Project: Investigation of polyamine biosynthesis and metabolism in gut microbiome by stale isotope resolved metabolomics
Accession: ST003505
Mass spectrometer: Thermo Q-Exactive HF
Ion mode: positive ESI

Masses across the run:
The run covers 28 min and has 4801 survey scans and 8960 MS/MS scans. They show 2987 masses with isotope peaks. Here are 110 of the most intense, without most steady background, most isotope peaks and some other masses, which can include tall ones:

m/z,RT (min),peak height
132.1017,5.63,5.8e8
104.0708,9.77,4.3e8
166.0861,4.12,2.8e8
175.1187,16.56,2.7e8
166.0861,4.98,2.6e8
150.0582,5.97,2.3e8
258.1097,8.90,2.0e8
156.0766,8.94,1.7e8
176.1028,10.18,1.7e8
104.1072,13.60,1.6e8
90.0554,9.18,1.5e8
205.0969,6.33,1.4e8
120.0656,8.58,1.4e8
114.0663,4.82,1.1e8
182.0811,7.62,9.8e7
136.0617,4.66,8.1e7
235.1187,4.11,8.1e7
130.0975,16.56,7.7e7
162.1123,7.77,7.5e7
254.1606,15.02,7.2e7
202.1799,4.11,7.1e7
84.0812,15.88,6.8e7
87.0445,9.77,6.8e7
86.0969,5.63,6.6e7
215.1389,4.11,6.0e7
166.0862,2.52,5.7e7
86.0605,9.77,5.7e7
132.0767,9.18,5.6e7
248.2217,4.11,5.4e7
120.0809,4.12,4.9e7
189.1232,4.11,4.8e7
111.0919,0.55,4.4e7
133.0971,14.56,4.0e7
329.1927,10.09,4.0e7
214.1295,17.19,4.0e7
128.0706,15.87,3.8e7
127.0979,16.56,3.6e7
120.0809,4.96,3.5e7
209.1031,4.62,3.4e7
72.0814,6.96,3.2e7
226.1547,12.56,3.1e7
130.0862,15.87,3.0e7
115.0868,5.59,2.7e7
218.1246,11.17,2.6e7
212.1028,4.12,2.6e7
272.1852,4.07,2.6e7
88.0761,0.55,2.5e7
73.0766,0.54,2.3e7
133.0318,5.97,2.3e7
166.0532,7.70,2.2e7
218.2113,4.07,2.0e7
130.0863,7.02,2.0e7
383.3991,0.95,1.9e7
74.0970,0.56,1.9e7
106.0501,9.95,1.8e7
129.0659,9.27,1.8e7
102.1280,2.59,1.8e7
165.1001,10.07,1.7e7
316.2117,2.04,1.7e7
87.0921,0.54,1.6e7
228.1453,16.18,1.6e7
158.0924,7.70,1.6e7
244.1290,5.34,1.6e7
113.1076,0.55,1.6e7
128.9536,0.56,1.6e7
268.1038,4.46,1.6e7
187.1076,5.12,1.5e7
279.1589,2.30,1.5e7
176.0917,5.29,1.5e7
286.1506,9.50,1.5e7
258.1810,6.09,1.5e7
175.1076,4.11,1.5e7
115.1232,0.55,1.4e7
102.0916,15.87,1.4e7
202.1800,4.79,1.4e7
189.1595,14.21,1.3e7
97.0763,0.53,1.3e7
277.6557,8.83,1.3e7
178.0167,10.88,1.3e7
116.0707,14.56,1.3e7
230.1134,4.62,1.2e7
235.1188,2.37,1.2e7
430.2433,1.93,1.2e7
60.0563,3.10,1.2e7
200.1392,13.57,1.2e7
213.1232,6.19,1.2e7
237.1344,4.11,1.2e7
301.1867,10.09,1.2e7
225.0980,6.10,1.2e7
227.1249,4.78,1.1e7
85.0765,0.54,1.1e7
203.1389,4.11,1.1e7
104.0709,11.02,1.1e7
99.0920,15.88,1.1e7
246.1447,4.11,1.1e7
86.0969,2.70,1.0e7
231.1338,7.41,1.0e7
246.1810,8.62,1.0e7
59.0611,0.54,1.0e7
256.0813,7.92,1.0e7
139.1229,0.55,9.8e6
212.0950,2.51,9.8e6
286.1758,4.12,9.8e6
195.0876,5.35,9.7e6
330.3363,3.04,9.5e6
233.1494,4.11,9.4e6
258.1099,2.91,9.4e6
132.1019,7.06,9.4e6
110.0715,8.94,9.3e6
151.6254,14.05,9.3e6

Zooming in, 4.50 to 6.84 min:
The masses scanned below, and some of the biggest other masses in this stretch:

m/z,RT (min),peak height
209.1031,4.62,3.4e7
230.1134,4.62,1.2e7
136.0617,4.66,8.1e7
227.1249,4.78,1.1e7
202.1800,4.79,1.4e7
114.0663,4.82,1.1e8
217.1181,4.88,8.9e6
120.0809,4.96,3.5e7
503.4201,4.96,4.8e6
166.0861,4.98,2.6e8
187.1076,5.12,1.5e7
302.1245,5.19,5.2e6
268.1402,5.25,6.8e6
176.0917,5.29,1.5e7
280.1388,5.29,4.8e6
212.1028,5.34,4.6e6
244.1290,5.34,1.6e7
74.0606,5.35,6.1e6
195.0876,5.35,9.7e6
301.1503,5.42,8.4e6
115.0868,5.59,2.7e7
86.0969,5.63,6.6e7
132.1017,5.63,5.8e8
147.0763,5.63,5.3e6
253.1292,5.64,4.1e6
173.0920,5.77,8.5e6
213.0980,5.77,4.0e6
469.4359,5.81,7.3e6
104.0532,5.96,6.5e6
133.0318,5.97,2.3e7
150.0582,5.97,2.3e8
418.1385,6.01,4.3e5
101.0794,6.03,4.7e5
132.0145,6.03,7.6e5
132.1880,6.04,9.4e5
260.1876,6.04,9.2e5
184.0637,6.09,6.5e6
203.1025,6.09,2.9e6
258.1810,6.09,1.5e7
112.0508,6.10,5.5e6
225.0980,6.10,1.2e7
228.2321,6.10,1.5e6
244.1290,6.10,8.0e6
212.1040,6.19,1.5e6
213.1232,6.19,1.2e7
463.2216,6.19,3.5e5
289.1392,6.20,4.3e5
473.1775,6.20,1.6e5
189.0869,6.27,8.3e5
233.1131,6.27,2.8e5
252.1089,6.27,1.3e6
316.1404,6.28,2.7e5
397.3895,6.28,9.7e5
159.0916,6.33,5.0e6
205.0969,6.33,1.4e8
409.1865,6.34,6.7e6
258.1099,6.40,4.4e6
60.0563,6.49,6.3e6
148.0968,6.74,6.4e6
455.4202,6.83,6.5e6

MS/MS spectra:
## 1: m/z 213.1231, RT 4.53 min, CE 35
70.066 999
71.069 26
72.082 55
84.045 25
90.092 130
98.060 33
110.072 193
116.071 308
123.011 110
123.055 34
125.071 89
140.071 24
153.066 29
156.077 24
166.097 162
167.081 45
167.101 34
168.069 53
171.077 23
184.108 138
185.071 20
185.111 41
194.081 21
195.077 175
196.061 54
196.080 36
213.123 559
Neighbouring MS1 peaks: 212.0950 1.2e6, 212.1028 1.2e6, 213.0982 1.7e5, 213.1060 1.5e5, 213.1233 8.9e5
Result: C10H17N2O3+; most likely C10H16N2O3 as [M+H]+. No structure assigned. Class: Carboxylic acids and derivatives.
Peaks: 70.066: C4H8N+ (loss of C6H9NO3); 72.082: C4H10N+ (loss of C6H7NO3); 90.092: C4H12NO+ (loss of C6H5NO2); 116.071: C5H10NO2+ (loss of C5H7NO); 125.071: C6H9N2O+ (loss of C4H8O2); 167.081: C8H11N2O2+ (loss of C2H6O); 213.123: C10H17N2O3+ (precursor)
Possible structures for C10H16N2O3 [M+H]+ (probability): Pro-Pro, O=C(O)C1CCCN1C(=O)C1CCCN1, p=0.44; something else, p=0.56

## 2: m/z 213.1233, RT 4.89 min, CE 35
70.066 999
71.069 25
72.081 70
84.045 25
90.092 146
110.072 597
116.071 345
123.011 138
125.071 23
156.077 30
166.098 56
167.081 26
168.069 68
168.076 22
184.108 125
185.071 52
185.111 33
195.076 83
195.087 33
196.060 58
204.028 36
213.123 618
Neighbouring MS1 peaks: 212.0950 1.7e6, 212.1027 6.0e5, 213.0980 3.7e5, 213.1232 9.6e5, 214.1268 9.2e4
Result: C10H17N2O3+; most likely C10H16N2O3 as [M+H]+. No structure assigned. Class: Carboxylic acids and derivatives.
Peaks: 70.066: C4H8N+ (loss of C6H9NO3); 72.081: C4H10N+ (loss of C6H7NO3); 90.092: C4H12NO+ (loss of C6H5NO2); 116.071: C5H10NO2+ (loss of C5H7NO); 213.123: C10H17N2O3+ (precursor)
Possible structures for C10H16N2O3 [M+H]+ (probability): Pro-Pro, O=C(O)C1CCCN1C(=O)C1CCCN1, p=0.44; something else, p=0.56

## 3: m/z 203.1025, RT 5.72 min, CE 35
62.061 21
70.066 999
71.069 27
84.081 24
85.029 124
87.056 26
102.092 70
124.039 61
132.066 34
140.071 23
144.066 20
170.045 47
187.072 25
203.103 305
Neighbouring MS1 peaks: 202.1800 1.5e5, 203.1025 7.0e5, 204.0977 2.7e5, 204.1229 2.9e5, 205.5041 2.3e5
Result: The ion is C8H15N2O4+.
Peaks: 70.066: C4H8N+ (loss of C4H7NO4); 85.029: C4H5O2+ (loss of C4H10N2O2); 102.092: C5H12NO+ (loss of C3H3NO3); 124.039: C6H6NO2+; 203.103: C8H15N2O4+ (precursor)

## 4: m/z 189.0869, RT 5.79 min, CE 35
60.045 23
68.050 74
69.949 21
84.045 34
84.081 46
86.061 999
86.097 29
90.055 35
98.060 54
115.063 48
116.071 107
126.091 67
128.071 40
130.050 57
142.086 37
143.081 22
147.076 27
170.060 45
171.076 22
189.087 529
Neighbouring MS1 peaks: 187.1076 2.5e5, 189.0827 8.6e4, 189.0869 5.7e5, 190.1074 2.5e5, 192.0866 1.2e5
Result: The ion is C7H13N2O4+. Class: Carboxylic acids and derivatives. Possibly formed in the source.
Peaks: 68.050: C4H6N+ (loss of C3H7NO4); 84.081: C5H10N+ (loss of C2H3NO4); 86.061: C4H8NO+ (loss of C3H5NO3); 98.060: C5H8NO+ (loss of C2H5NO3); 116.071: C5H10NO2+ (loss of C2H3NO2); 128.071: C6H10NO2+ (loss of CH3NO2); 130.050: C5H8NO3+ (loss of C2H5NO); 189.087: C7H13N2O4+ (precursor)

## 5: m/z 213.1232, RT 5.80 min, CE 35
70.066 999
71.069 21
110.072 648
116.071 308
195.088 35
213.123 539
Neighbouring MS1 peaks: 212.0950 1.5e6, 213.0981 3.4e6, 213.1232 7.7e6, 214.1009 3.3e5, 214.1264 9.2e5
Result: C10H17N2O3+; most likely C10H16N2O3 as [M+H]+. No structure assigned. Class: Carboxylic acids and derivatives.
Peaks: 70.066: C4H8N+ (loss of C6H9NO3); 116.071: C5H10NO2+ (loss of C5H7NO); 213.123: C10H17N2O3+ (precursor)
Possible structures for C10H16N2O3 [M+H]+ (probability): Pro-Pro, O=C(O)C1CCCN1C(=O)C1CCCN1, p=0.44; something else, p=0.56

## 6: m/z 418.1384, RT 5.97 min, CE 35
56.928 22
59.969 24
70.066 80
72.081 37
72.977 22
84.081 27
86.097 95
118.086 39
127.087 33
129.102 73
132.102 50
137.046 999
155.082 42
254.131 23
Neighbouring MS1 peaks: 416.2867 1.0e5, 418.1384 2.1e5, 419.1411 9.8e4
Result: By mass alone: 137.046 C5H5N4O+, 129.102 C6H13N2O+, 86.097 C5H12N+.

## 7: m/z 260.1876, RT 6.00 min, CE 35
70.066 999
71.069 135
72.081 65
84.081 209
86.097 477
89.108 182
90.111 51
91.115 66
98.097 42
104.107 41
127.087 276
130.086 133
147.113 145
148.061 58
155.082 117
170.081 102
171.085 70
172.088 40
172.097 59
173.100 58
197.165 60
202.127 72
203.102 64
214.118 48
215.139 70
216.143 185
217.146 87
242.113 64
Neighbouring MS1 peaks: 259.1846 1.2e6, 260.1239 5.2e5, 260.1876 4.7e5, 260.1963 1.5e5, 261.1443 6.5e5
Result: By mass alone: 130.086 C6H12NO2+, 89.108 C4H13N2+, 86.097 C5H12N+, 84.081 C5H10N+, 72.081 C4H10N+, 70.066 C4H8N+. Commonly read as 86.097 (leucine or isoleucine immonium), 84.081 (lysine or pipecolate immonium), 70.066 (proline immonium), though other structures fit. The spectrum may be mixed.

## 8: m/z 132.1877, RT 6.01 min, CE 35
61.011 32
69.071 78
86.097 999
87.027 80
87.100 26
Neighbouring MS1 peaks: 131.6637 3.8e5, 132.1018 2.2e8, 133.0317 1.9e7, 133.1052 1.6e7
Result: Unassigned. The spectrum may be mixed.

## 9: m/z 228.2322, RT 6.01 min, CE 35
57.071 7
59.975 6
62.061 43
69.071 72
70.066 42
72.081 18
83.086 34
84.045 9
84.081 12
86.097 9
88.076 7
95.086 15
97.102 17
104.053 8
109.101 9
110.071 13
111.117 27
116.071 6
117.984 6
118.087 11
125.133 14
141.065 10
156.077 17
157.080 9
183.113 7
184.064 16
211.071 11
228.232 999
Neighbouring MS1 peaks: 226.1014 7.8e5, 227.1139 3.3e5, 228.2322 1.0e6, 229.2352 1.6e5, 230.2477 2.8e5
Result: C14H30NO+; most likely C14H29NO as [M+H]+. No structure assigned.
Peaks: 57.071: C4H9+ (loss of C10H21NO); 62.061: C2H8NO+ (loss of C12H22); 69.071: C5H9+ (loss of C9H21NO); 70.066: C4H8N+ (loss of C10H22O); 72.081: C4H10N+ (loss of C10H20O); 83.086: C6H11+ (loss of C8H19NO); 84.081: C5H10N+ (loss of C9H20O); 86.097: C5H12N+ (loss of C9H18O); 88.076: C4H10NO+ (loss of C10H20); 95.086: C7H11+; 97.102: C7H13+ (loss of C7H17NO); 109.101: C8H13+; 111.117: C8H15+ (loss of C6H15NO); 125.133: C9H17+ (loss of C5H13NO); 228.232: C14H30NO+ (precursor)
Possible structures for C14H29NO [M+H]+ (probability): 2-(dodec-1-enylamino)ethanol, CCCCCCCCCCC=CNCCO, p=0.11; 2-(cyclododecylamino)ethanol, OCCNC1CCCCCCCCCCC1, p=0.08; something else, p=0.81

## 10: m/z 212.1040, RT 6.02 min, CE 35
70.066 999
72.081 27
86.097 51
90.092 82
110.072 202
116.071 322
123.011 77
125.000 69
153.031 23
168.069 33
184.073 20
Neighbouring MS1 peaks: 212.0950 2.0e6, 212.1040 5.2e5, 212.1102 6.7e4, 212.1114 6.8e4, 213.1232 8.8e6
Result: Tentative formulas, best first: C7H19NO4P+, score 0.18. By mass alone: 116.071 C5H10NO2+, 110.072 C5H8N3+, 90.092 C4H12NO+, 86.097 C5H12N+, 70.066 C4H8N+. Commonly read as 110.072 (histidine immonium), 70.066 (proline immonium), though other structures fit. The spectrum may be mixed.

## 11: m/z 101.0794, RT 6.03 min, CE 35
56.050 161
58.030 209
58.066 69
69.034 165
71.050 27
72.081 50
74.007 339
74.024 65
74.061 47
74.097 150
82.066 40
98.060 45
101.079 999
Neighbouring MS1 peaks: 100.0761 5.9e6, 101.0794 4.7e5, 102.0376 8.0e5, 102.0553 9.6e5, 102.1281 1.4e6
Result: Unknown.

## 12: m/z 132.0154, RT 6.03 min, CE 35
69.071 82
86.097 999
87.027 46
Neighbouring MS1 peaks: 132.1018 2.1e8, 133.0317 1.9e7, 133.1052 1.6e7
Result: No confident match or formula. The spectrum may be mixed.

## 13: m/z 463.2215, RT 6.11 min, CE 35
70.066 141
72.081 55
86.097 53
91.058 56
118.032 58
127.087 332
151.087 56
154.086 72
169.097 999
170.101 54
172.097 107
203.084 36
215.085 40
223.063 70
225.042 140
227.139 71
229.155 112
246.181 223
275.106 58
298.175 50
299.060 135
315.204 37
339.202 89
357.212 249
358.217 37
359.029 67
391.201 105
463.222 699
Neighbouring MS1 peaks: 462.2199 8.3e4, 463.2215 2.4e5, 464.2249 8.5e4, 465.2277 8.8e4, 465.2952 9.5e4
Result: By mass alone: 169.097 C8H13N2O2+, 154.086 C8H12NO2+, 151.087 C8H11N2O+, 127.087 C6H11N2O+, 86.097 C5H12N+, 72.081 C4H10N+, 70.066 C4H8N+.

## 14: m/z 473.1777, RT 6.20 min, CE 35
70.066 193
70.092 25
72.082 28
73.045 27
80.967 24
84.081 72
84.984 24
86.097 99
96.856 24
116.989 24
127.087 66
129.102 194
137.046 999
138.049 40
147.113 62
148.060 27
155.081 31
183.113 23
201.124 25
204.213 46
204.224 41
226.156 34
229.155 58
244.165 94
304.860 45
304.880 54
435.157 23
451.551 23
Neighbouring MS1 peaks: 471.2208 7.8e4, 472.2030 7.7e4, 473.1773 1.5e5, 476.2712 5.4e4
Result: Tentative formulas, best first: C21H25N6O7+, score 0.10. By mass alone: 147.113 C6H15N2O2+, 137.046 C5H5N4O+, 129.102 C6H13N2O+, 127.087 C6H11N2O+, 86.097 C5H12N+, 84.081 C5H10N+, 70.066 C4H8N+. Commonly read as 70.066 (proline immonium), though other structures fit.

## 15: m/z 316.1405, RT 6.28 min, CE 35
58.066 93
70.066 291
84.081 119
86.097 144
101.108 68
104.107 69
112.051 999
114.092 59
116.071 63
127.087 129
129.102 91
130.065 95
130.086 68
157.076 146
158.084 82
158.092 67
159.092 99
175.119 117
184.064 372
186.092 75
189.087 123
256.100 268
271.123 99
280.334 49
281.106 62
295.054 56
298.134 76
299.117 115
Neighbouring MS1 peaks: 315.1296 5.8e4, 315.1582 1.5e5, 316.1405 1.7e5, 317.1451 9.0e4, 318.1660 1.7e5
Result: By mass alone: 159.092 C10H11N2+, 158.092 C6H12N3O2+, 157.076 C10H9N2+, 130.086 C6H12NO2+, 130.065 C9H8N+, 129.102 C6H13N2O+, 127.087 C6H11N2O+, 116.071 C5H10NO2+, 114.092 C6H12NO+, 112.051 C4H6N3O+, 104.107 C5H14NO+, 101.108 C5H13N2+, 86.097 C5H12N+, 84.081 C5H10N+, 70.066 C4H8N+. Commonly read as 70.066 (proline immonium), though other structures fit.

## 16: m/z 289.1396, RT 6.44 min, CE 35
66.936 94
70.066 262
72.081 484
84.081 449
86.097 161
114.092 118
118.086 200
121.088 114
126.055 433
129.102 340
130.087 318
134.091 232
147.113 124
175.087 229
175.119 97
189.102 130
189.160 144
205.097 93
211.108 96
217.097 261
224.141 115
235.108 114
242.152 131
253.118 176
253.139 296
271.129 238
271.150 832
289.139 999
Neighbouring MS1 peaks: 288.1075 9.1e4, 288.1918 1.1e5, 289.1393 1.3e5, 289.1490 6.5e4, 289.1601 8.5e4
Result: C12H21N2O6+; most likely C12H20N2O6 as [M+H]+. No structure assigned. Class: Diazines. This scan alone may not settle the call. The spectrum may be mixed.
Peaks: 70.066: C4H8N+; 72.081: C4H10N+; 84.081: C5H10N+; 86.097: C5H12N+; 114.092: C6H12NO+ (loss of C6H9NO5); 118.086: C5H12NO2+ (loss of C7H9NO4); 126.055: C6H8NO2+ (loss of C6H13NO4); 129.102: C6H13N2O+ (loss of C6H8O5); 130.087: C6H12NO2+ (loss of C6H9NO4); 147.113: C6H15N2O2+ (loss of C6H6O4); 175.087: C10H11N2O+; 189.102: C11H13N2O+; 189.160: C9H21N2O2+ (loss of C3O4); 205.097: C11H13N2O2+; 211.108: C10H15N2O3+ (loss of C2H6O3); 217.097: C12H13N2O2+; 235.108: C12H15N2O3+ (loss of 3 H2O); 253.118: C12H17N2O4+ (loss of 2 H2O); 271.129: C12H19N2O5+ (loss of H2O); 289.139: C12H21N2O6+ (precursor)
Possible structures for C12H20N2O6 [M+H]+ (probability): 4-[6-(2,3,4-trihydroxybutyl)pyrazin-2-yl]butane-1,2,3-triol, OCC(O)C(O)Cc1cncc(CC(O)C(O)CO)n1, p=0.08; 4-[5-(2,3,4-trihydroxybutyl)pyrazin-2-yl]butane-1,2,3-triol, OCC(O)C(O)Cc1cnc(CC(O)C(O)CO)cn1 (in silico), p=0.06; 1-[5-(3,4-dihydroxybutyl)pyrazin-2-yl]butane-1,2,3,4-tetrol, OCC(O)CCc1cnc(C(O)C(O)C(O)CO)cn1, p=0.04; something else, p=0.82

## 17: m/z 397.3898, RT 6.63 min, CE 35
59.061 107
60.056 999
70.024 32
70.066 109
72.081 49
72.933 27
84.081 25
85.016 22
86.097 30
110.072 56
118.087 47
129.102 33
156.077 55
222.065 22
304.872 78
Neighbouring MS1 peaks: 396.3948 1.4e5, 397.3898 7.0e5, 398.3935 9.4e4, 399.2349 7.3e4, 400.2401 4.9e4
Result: By mass alone: 156.077 C6H10N3O2+, 110.072 C5H8N3+, 70.066 C4H8N+.

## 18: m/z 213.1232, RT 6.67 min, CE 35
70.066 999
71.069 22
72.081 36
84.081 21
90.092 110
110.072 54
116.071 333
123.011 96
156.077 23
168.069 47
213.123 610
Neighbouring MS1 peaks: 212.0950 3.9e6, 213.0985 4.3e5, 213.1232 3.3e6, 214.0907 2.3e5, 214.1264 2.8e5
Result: [M+H]+ of C10H16N2O3; a weak lead is Pro-Pro, O=C(O)C1CCCN1C(=O)C1CCCN1 or something close to it. Class: Carboxylic acids and derivatives.
Peaks: 70.066: C4H8N+ (loss of C6H9NO3); 90.092: C4H12NO+ (loss of C6H5NO2); 116.071: C5H10NO2+ (loss of C5H7NO); 213.123: C10H17N2O3+ (precursor)

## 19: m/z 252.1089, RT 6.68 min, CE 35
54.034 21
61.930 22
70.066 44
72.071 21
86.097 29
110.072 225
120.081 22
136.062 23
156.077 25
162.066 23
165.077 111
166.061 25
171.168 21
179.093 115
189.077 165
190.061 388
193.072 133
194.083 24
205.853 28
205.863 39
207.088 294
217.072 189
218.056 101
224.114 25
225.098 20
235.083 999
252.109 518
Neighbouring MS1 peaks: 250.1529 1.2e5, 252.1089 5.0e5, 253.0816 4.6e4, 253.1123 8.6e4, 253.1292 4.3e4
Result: C10H14N5O3+; most likely C10H13N5O3 as [M+H]+. No structure assigned. Class: Carboxylic acids and derivatives.
Peaks: 70.066: C4H8N+ (loss of C6H6N4O3); 110.072: C5H8N3+ (loss of C5H6N2O3); 165.077: C7H9N4O+ (loss of C3H5NO2); 179.093: C8H11N4O+ (loss of C2H3NO2); 189.077: C9H9N4O+ (loss of CH5NO2); 190.061: C9H8N3O2+ (loss of CH6N2O); 193.072: C8H9N4O2+ (loss of C2H5NO); 207.088: C9H11N4O2+ (loss of CH3NO); 217.072: C10H9N4O2+ (loss of H2O + NH3); 235.083: C10H11N4O3+ (loss of NH3); 252.109: C10H14N5O3+ (precursor)
Possible structures (probability): NC(=O)CC1NC(=O)C(Cc2cnc[nH]2)NC1=O as [M+H]+ (in silico), p=0.20; Asparaginyl-Histidine, NC(=O)CC(N)C(=O)NC(Cc1c[nH]cn1)C(=O)O as [M+H-H2O]+, p=0.04; something else, p=0.76

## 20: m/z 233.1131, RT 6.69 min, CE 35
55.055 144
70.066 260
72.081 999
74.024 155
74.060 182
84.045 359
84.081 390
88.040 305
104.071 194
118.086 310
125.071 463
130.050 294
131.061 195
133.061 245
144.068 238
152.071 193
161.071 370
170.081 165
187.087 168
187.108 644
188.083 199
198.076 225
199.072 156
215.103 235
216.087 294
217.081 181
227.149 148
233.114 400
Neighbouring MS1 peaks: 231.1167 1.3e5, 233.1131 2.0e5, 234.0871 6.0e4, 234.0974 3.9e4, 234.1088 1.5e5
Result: C9H17N2O5+; most likely C9H16N2O5 as [M+H]+. No structure assigned.
Peaks: 55.055: C4H7+ (loss of C5H10N2O5); 70.066: C4H8N+ (loss of C5H9NO5); 72.081: C4H10N+ (loss of C5H7NO5); 74.024: C2H4NO2+ (loss of C7H13NO3); 74.060: C3H8NO+ (loss of C6H9NO4); 84.045: C4H6NO+ (loss of C5H11NO4); 84.081: C5H10N+ (loss of C4H7NO5); 88.040: C3H6NO2+ (loss of C6H11NO3); 104.071: C4H10NO2+ (loss of C5H7NO3); 118.086: C5H12NO2+ (loss of C4H5NO3); 125.071: C6H9N2O+ (loss of C3H8O4); 130.050: C5H8NO3+ (loss of C4H9NO2); 131.061: C8H7N2+; 133.061: C4H9N2O3+ (loss of C5H8O2); 144.068: C9H8N2+•; 152.071: C8H10NO2+; 161.071: C9H9N2O+; 170.081: C8H12NO3+ (loss of CH5NO2); 187.108: C8H15N2O3+ (loss of CH2O2); 198.076: C9H12NO4+ (loss of H2O + NH3); 199.072: C8H11N2O4+; 215.103: C9H15N2O4+ (loss of H2O); 216.087: C9H14NO5+ (loss of NH3); 233.114: C9H17N2O5+ (precursor)
Possible structures for C9H16N2O5 [M+H]+ (probability): Aspartyl-Valine, CC(C)C(NC(=O)C(N)CC(=O)O)C(=O)O, p=0.07; CC(C)C(NC(=O)CC(N)C(=O)O)C(=O)O, p=0.04; something else, p=0.89

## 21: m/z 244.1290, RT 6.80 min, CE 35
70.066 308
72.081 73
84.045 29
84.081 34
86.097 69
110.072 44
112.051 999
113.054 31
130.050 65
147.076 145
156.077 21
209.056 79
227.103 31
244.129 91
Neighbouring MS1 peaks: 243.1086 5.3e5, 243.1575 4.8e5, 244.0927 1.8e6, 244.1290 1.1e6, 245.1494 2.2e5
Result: Likely Pro-Gln, NC(=O)CCC(NC(=O)C1CCCN1)C(=O)O or a close isomer (C10H17N3O4, [M+H]+). The spectrum may be mixed.
Peaks: 70.066: C4H8N+ (loss of C6H10N2O4); 72.081: C4H10N+ (loss of C6H8N2O4); 86.097: C5H12N+ (loss of C5H6N2O4); 110.072: C5H8N3+ (loss of C5H10O4); 112.051: C4H6N3O+ (loss of C6H12O3); 130.050: C5H8NO3+ (loss of C5H10N2O); 147.076: C5H11N2O3+ (loss of C5H7NO); 244.129: C10H18N3O4+ (precursor)

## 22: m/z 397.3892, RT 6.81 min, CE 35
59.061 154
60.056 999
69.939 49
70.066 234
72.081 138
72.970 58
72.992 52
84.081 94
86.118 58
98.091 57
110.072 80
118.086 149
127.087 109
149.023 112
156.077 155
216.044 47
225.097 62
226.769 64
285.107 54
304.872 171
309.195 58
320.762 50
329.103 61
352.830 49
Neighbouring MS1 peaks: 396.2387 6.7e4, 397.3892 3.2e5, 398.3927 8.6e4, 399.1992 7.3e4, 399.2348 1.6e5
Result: By mass alone: 156.077 C6H10N3O2+, 127.087 C6H11N2O+, 118.086 C5H12NO2+, 110.072 C5H8N3+, 84.081 C5H10N+, 72.992 C2HO3+, 72.081 C4H10N+.

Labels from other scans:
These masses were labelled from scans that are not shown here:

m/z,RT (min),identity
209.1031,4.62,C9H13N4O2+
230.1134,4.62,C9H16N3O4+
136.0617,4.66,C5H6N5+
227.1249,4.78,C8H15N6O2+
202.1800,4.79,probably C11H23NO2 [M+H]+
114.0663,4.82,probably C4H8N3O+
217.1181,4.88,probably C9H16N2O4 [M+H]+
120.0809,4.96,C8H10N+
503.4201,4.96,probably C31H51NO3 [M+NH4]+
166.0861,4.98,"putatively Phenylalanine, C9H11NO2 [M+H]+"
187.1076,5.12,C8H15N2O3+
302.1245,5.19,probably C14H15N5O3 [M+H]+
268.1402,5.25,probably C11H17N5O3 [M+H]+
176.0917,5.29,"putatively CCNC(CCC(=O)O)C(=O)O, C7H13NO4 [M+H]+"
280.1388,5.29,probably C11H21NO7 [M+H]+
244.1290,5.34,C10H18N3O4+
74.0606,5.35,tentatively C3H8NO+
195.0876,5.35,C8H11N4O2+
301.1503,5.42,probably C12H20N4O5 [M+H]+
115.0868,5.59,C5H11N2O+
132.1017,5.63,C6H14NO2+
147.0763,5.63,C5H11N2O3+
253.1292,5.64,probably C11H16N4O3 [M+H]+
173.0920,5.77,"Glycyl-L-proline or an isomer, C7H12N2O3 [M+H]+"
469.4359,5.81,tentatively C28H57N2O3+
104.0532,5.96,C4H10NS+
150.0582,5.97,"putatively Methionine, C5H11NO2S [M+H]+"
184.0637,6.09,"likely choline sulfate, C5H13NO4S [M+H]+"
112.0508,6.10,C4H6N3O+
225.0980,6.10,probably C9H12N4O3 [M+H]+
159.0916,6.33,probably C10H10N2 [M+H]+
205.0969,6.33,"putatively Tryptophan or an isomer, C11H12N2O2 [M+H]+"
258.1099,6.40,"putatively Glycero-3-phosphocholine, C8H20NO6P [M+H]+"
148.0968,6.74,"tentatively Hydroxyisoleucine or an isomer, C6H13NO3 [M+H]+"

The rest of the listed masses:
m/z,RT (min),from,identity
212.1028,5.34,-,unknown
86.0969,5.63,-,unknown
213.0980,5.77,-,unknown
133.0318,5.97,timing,probably [M+H-NH3]+ of the molecule that gives 150.0582 (putatively Methionine)
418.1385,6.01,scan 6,unknown
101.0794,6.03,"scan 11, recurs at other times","unknown (perhaps background, or a peak's tail)"
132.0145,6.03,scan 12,unknown
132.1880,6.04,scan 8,unknown
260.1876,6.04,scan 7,unknown
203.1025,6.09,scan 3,C8H15N2O4+
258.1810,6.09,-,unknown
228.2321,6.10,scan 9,probably C14H29NO [M+H]+
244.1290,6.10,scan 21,"likely Pro-Gln or an isomer, C10H17N3O4 [M+H]+ (the spectrum may be mixed)"
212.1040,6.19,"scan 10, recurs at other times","unknown (perhaps background, or a peak's tail)"
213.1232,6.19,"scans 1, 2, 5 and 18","tentatively Pro-Pro or an isomer, C10H16N2O3 [M+H]+"
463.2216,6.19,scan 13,unknown
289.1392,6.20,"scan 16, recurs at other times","probably C12H20N2O6 [M+H]+ (the spectrum may be mixed) (perhaps background, or a peak's tail)"
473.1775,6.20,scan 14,unknown
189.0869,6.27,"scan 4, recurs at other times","C7H13N2O4+ (perhaps background, or a peak's tail)"
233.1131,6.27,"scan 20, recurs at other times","probably C9H16N2O5 [M+H]+ (perhaps background, or a peak's tail)"
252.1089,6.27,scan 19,probably C10H13N5O3 [M+H]+
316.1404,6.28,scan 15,unknown
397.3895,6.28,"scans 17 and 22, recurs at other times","unknown (perhaps background, or a peak's tail)"
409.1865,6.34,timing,probably [2M+H]+ of the molecule that gives 205.0969 (putatively Tryptophan or an isomer)
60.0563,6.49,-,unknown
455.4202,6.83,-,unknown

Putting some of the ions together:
- At 5.97 min, 2 masses probably come from one molecule, putatively Methionine (C5H11NO2S): 150.0582 [M+H]+ and 133.0318 [M+H-NH3]+.
- At 6.33 min, 2 masses probably come from one molecule, putatively Tryptophan or an isomer (C11H12N2O2): 205.0969 [M+H]+ and 409.1865 [2M+H]+.